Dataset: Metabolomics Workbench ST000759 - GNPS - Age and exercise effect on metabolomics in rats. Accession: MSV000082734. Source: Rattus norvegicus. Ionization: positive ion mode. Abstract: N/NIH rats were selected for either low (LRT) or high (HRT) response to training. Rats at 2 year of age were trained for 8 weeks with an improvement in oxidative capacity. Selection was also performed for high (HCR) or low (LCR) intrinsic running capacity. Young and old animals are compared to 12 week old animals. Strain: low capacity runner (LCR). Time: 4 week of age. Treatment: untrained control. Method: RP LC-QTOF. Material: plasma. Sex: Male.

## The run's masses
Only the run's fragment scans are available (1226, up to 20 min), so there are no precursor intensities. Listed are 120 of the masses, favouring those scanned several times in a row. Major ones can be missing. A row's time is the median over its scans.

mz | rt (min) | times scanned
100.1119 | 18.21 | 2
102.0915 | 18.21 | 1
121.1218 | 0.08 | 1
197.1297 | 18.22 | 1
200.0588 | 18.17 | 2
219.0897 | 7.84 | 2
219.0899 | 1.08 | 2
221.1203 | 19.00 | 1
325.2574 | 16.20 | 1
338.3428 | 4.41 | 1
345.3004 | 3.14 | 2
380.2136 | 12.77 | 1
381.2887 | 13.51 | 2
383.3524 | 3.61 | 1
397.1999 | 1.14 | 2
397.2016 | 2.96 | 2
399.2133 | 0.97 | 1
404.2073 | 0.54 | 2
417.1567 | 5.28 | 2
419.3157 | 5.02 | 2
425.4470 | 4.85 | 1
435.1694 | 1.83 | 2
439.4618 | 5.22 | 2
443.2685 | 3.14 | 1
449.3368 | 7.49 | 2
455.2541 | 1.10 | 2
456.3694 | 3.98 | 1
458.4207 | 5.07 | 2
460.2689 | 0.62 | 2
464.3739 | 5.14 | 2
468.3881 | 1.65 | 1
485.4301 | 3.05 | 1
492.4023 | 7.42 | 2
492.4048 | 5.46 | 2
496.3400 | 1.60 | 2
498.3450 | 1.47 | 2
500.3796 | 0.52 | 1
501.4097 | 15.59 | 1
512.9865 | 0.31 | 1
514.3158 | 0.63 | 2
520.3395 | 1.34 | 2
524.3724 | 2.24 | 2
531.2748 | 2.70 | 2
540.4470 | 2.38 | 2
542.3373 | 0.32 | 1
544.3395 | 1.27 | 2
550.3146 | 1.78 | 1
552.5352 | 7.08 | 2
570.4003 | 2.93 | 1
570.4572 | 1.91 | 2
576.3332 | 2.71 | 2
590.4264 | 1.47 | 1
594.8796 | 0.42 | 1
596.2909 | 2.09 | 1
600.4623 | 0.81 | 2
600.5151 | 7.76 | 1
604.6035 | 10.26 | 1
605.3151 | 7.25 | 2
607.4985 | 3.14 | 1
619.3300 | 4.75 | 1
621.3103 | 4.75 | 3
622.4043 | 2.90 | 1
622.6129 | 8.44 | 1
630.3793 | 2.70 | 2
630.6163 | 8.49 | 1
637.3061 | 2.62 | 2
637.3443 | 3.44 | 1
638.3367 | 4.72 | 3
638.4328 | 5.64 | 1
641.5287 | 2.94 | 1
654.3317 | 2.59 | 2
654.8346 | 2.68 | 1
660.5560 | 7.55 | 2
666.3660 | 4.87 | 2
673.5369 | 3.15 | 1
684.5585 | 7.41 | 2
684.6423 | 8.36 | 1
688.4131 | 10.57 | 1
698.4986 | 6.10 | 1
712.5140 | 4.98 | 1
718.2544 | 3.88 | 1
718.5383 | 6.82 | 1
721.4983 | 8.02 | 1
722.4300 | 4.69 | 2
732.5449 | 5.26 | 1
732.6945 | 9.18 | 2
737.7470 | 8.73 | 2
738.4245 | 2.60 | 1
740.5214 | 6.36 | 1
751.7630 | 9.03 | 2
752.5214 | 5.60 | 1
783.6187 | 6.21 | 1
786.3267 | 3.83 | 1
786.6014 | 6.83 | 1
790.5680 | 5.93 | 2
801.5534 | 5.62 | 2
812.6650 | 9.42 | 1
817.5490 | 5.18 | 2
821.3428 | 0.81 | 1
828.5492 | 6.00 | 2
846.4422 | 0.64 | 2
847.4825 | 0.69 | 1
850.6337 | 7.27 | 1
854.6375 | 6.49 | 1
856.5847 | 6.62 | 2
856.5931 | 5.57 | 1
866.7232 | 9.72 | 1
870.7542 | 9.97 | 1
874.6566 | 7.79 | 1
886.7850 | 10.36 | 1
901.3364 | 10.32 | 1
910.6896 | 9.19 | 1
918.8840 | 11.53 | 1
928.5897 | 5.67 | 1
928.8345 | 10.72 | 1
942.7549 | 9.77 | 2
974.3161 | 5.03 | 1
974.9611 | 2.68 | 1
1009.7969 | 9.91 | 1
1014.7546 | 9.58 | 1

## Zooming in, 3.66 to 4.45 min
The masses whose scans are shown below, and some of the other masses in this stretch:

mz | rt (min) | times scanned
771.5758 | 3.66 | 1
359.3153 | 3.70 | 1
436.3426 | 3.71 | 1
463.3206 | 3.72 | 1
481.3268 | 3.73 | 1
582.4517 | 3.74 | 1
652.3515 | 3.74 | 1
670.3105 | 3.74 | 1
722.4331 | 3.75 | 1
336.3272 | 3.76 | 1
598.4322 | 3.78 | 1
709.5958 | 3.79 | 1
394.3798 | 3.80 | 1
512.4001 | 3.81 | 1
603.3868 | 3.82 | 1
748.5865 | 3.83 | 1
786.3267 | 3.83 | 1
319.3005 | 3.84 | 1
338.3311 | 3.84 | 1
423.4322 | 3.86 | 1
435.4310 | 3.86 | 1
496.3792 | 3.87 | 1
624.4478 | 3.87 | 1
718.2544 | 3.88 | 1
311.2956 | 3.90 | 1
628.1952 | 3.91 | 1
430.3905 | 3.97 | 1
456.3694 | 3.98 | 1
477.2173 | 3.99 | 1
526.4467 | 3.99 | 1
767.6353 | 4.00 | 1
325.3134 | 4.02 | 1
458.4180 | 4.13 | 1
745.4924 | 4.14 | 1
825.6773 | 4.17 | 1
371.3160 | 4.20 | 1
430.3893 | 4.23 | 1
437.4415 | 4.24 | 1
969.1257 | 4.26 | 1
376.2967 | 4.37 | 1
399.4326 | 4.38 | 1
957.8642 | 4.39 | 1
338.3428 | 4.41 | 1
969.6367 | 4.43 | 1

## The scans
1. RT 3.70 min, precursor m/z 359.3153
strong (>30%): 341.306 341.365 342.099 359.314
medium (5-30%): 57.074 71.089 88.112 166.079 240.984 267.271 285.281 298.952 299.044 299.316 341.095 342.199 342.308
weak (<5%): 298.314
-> The ion is C21H43O4+. This scan alone may not settle the call.

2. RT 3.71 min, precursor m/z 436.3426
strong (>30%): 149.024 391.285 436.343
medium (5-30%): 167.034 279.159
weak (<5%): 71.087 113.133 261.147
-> Ion C26H46NO4+, likely [M+NH4]+ of C26H42O4; structure open.
Annotated peaks:
- 113.133: C8H17+
- 149.024: C8H5O3+
- 167.034: C8H7O4+
- 279.159: C16H23O4+
- 391.285: C24H39O4+ (C2H7N lost)
- 436.343: precursor

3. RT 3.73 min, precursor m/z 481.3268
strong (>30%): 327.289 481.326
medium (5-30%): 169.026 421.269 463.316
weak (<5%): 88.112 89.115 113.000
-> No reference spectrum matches. Formula candidates: C26H45N2O6+ 0.85. The first would be C26H44N2O6 as [M+H]+. If C26H45N2O6+: fragment formulas: 463.316 C26H43N2O5+, 421.269 C23H37N2O5+, 327.289 C20H39O3+, 169.026 C6H5N2O4+, 88.112 C5H14N+. Precursor loses H2O to 463.316.

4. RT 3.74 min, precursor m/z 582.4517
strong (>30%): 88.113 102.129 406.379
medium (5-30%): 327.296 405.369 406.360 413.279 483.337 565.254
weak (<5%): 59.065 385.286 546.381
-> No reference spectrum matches. No confident formula. Fragments with one fitting formula: 102.129 C6H16N+, 88.113 C5H14N+.

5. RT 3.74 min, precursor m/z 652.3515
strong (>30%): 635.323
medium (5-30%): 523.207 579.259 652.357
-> Tentative composition C34H56NO7P2+.
Annotated peaks:
- 523.207: C26H37O7P2+
- 635.323: C34H53O7P2+ (NH3 lost)
- 652.357: precursor

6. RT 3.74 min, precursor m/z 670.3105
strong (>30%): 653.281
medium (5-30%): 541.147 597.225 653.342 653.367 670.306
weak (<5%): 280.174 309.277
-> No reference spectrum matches. Formula candidates: C36H45N3NaO8+ 0.13.

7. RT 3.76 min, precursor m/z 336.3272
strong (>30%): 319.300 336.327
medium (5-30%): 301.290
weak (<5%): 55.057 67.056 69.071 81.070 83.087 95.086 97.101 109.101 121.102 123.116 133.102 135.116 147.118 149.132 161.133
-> The ion is C22H42NO+.
Annotated peaks:
- 69.071: C5H9+
- 81.070: C6H9+
- 83.087: C6H11+
- 95.086: C7H11+
- 109.101: C8H13+
- 121.102: C9H13+
- 123.116: C9H15+
- 147.118: C11H15+
- 149.132: C11H17+
- 301.290: C22H37+ (H2O + NH3 lost)
- 319.300: C22H39O+ (NH3 lost)
- 336.327: precursor

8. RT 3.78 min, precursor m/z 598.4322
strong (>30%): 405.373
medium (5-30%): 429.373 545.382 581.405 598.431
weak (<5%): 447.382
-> Ion C33H60NO8+, likely [M+NH4]+ of C33H56O8; structure open.
Annotated peaks:
- 405.373: C27H49O2+
- 429.373: C29H49O2+
- 545.382: C33H53O6+ (2 H2O + NH3 lost)
- 581.405: C33H57O8+ (NH3 lost)
- 598.431: precursor
Candidates for C33H56O8 [M+NH4]+, with the chance of each:
- CCCCCCCCCCCCCCCCCCCCCc1cc(O)cc(OC2OC(C(=O)O)C(O)C(O)C2O)c1 (in silico) (0.21)
- none of these (0.79)

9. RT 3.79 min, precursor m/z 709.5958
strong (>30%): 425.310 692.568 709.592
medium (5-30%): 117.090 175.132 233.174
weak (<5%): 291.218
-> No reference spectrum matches. Formula candidates: C38H81N2O9+ 0.11. Precursor loses NH3 to 692.568.

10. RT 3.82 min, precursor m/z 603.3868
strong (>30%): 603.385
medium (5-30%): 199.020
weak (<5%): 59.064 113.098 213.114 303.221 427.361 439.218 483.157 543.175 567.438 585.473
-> Comes out with scan 8, and together they fit one molecule, C33H56O8, as [M+NH4]+ there and [M+Na]+ here. So this ion is probably C33H56NaO8+.
Annotated peaks:
- 199.020: C6H8NaO6+
- 213.114: C11H17O4+
- 427.361: C29H47O2+
- 603.385: precursor

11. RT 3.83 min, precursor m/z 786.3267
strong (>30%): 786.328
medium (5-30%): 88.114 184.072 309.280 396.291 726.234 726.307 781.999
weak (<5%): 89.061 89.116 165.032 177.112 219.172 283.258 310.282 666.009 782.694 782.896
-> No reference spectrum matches. No confident formula. Precursor loses C2H4O2 to 726.307. Fragments with one fitting formula: 89.061 C4H9O2+, 88.114 C5H14N+.

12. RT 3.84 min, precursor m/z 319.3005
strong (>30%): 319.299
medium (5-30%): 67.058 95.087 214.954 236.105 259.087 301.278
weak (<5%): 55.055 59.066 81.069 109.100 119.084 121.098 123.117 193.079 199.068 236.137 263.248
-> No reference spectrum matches. No confident formula. Fragments with one fitting formula: 123.117 C9H15+, 55.055 C4H7+.

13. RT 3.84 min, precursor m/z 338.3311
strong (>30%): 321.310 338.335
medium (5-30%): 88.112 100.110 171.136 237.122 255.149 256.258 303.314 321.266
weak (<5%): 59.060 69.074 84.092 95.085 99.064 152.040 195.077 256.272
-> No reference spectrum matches. No confident formula. Fragments with one fitting formula: 88.112 C5H14N+, 59.060 C2H7N2+.

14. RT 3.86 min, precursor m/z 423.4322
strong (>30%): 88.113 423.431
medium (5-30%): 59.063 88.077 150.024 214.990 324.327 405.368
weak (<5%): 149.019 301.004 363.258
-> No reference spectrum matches. Formula candidates: C27H55N2O+ 0.24. Fragments with one fitting formula: 88.113 C5H14N+, 88.077 C4H10NO+.

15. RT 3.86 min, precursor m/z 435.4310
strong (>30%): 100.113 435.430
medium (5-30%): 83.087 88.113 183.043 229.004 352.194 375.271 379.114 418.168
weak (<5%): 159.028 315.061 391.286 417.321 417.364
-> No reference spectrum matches. Formula candidates: C28H55N2O+ 0.16. Fragments with one fitting formula: 100.113 C6H14N+, 88.113 C5H14N+, 83.087 C6H11+.

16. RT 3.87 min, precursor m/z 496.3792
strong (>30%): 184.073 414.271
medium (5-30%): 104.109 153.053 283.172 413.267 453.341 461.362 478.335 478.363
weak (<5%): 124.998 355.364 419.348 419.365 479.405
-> Tentative composition C25H55NO6P+. This scan alone may not settle the call.

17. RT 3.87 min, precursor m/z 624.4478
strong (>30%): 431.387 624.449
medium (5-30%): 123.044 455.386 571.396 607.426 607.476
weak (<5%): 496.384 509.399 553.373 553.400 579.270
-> Ion C35H62NO8+, likely [M+NH4]+ of C35H58O8; structure open.
Annotated peaks:
- 123.044: C7H7O2+
- 431.387: C29H51O2+
- 455.386: C31H51O2+
- 496.384: C25H54NO8+
- 571.396: C35H55O6+ (2 H2O + NH3 lost)
- 607.426: C35H59O8+ (NH3 lost)
- 624.449: precursor
Candidates for C35H58O8 [M+NH4]+, with the chance of each:
- CCCCCCCCCCCCCCCCCCCCCC=Cc1cc(O)cc(OC2OC(C(=O)O)C(O)C(O)C2O)c1 (in silico) (0.21)
- none of these (0.79)

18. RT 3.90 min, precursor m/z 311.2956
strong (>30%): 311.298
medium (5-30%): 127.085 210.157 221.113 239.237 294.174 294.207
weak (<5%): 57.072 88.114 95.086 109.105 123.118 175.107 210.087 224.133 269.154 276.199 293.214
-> Tentative composition C20H39O2+.

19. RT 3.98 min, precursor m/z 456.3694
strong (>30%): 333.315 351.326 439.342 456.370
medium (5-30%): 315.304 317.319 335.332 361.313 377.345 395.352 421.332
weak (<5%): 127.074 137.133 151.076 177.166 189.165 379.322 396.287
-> Ion C26H50NO5+, likely [M+NH4]+ of C26H46O5; structure open. Likely class: Fatty Acyls.
Annotated peaks:
- 315.304: C23H39+
- 317.319: C23H41+
- 333.315: C23H41O+
- 335.332: C23H43O+
- 351.326: C23H43O2+
- 361.313: C24H41O2+
- 377.345: C25H45O2+ (CH5NO3 lost)
- 379.322: C24H43O3+ (C2H7NO2 lost)
- 395.352: C25H47O3+ (CH3NO2 lost)
- 421.332: C26H45O4+ (H2O + NH3 lost)
- 439.342: C26H47O5+ (NH3 lost)
- 456.370: precursor
Candidates for C26H46O5 [M+NH4]+, with the chance of each:
- CCCCCCCCCCCCCCCCCC=C1CC(CO)(COC(C)=O)OC1=O (0.46)
- none of these (0.54)

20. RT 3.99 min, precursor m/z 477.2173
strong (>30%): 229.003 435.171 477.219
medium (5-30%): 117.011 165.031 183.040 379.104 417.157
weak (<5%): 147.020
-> Tentative composition C22H39O7P2+.
Annotated peaks:
- 147.020: C5H8O3P+
- 165.031: C5H10O4P+
- 229.003: C5H11O6P2+
- 417.157: C19H31O6P2+ (C3H8O lost)
- 435.171: C19H33O7P2+ (C3H6 lost)
- 477.219: precursor

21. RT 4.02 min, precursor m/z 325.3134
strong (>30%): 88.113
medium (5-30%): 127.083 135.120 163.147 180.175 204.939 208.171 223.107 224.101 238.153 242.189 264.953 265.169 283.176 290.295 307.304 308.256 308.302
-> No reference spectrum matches. No confident formula. Precursor loses H2O to 307.304. Fragments with one fitting formula: 88.113 C5H14N+.

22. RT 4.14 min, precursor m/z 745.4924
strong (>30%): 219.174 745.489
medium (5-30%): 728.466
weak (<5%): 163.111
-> Tentatively CC(C)(C)c1cc(Cn2c(=O)n(Cc3cc(C(C)(C)C)c(O)c(C(C)(C)C)c3)c(=O)n(Cc3cc(C(C)(C)C)c(O)c(C(C)(C)C)c3)c2=O)ccc1O (C44H61N3O6, [M+NH4]+).
Annotated peaks:
- 163.111: C11H15O+
- 219.174: C15H23O+
- 728.466: C44H62N3O6+ (NH3 lost)
- 745.489: precursor
Candidates for C44H61N3O6 [M+NH4]+, with the chance of each:
- CC(C)(C)c1cc(Cn2c(=O)n(Cc3cc(C(C)(C)C)c(O)c(C(C)(C)C)c3)c(=O)n(Cc3cc(C(C)(C)C)c(O)c(C(C)(C)C)c3)c2=O)ccc1O (0.67)
- none of these (0.33)

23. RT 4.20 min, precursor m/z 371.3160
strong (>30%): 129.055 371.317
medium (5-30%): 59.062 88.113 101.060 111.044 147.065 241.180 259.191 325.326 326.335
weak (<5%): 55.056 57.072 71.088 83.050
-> Formula C22H42O4, ion [M+H]+. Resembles Di(2-ethylhexyl) adipate (CCCCC(CC)COC(=O)CCCCC(=O)OCC(CC)CCCC) but not peak for peak; possibly an isomer.
Annotated peaks:
- 83.050: C5H7O+
- 101.060: C5H9O2+
- 111.044: C6H7O2+
- 129.055: C6H9O3+
- 147.065: C6H11O4+
- 241.180: C14H25O3+
- 259.191: C14H27O4+
- 371.317: precursor

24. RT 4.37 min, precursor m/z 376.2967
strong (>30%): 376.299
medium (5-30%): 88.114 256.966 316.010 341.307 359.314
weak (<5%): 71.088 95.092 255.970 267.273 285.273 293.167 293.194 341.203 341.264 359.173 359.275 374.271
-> The ion is C22H43KNO+. This ion alone may not settle the call.

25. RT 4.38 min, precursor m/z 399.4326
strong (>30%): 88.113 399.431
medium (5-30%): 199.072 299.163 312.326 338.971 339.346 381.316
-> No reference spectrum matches. Formula candidates: C25H55N2O+ 0.12. Fragments with one fitting formula: 88.113 C5H14N+.

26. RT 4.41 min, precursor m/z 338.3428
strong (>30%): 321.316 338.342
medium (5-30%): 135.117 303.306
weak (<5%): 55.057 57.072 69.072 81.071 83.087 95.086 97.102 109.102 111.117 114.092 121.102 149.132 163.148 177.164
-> Lipid FA 22:1 amide (C22H43NO, [M+H]+), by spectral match. Double-bond position and branching are not determined.
Annotated peaks:
- 81.071: C6H9+
- 83.087: C6H11+
- 95.086: C7H11+
- 97.102: C7H13+
- 109.102: C8H13+
- 111.117: C8H15+
- 114.092: C6H12NO+
- 121.102: C9H13+
- 135.117: C10H15+
- 149.132: C11H17+
- 163.148: C12H19+
- 177.164: C13H21+
- 303.306: C22H39+ (H2O + NH3 lost)
- 321.316: C22H41O+ (NH3 lost)
- 338.342: precursor

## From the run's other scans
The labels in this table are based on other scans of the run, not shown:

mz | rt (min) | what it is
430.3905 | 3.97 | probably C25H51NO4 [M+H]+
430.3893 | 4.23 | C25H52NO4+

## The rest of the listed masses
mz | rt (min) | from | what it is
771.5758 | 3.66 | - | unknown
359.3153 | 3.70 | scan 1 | probably C21H43O4+
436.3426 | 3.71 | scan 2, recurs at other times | probably C26H42O4 [M+NH4]+ (perhaps background, or a peak's tail)
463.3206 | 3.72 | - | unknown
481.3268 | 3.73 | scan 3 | unknown
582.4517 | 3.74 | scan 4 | unknown
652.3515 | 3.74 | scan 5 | tentatively C34H56NO7P2+
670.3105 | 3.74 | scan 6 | unknown
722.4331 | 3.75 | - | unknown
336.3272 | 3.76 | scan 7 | C22H42NO+
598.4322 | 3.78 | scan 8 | probably C33H56O8 [M+NH4]+
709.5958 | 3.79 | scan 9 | unknown
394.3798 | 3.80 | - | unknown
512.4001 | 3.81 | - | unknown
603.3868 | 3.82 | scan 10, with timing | probably [M+Na]+ of the molecule that gives 598.4322 (C33H56O8)
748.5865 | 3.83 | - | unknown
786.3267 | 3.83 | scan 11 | unknown
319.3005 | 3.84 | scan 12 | unknown
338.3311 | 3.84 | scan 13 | unknown
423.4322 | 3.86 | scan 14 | unknown
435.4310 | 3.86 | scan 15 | unknown
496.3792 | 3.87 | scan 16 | tentatively C25H55NO6P+
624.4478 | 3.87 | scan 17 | probably C35H58O8 [M+NH4]+
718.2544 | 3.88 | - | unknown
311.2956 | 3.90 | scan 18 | tentatively C20H39O2+
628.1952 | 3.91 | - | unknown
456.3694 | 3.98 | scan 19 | probably C26H46O5 [M+NH4]+
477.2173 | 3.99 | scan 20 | tentatively C22H39O7P2+
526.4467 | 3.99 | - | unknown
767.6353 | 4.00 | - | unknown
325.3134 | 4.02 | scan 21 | unknown
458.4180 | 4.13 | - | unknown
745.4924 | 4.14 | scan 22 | tentatively CC(C)(C)c1cc(Cn2c(=O)n(Cc3cc(C(C)(C)C)c(O)c(C(C)(C)C)c3)c(=O)n(Cc3cc(C(C)(C)C)c(O)c(C(C)(C)C)c3)c2=O)ccc1O, C44H61N3O6 [M+NH4]+, usually a lab contaminant
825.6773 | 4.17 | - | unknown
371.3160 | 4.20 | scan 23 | tentatively Di(2-ethylhexyl) adipate or an isomer, C22H42O4 [M+H]+, usually a lab contaminant
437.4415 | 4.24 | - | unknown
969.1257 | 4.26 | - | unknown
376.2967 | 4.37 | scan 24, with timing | probably [M+K]+ of the molecule that gives 338.3428 (putatively FA 22:1 amide), usually a lab contaminant
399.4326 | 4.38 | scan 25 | unknown
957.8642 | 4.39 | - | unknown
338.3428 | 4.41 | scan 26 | putatively FA 22:1 amide, C22H43NO [M+H]+, usually a lab contaminant
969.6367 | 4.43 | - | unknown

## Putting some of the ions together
- At 3.78 min, 2 masses probably come from one molecule, C33H56O8: 598.4322 [M+NH4]+ and 603.3868 [M+Na]+.
- At 4.41 min, 2 masses probably come from one molecule, putatively FA 22:1 amide (C22H43NO), usually a lab contaminant: 338.3428 [M+H]+ and 376.2967 [M+K]+.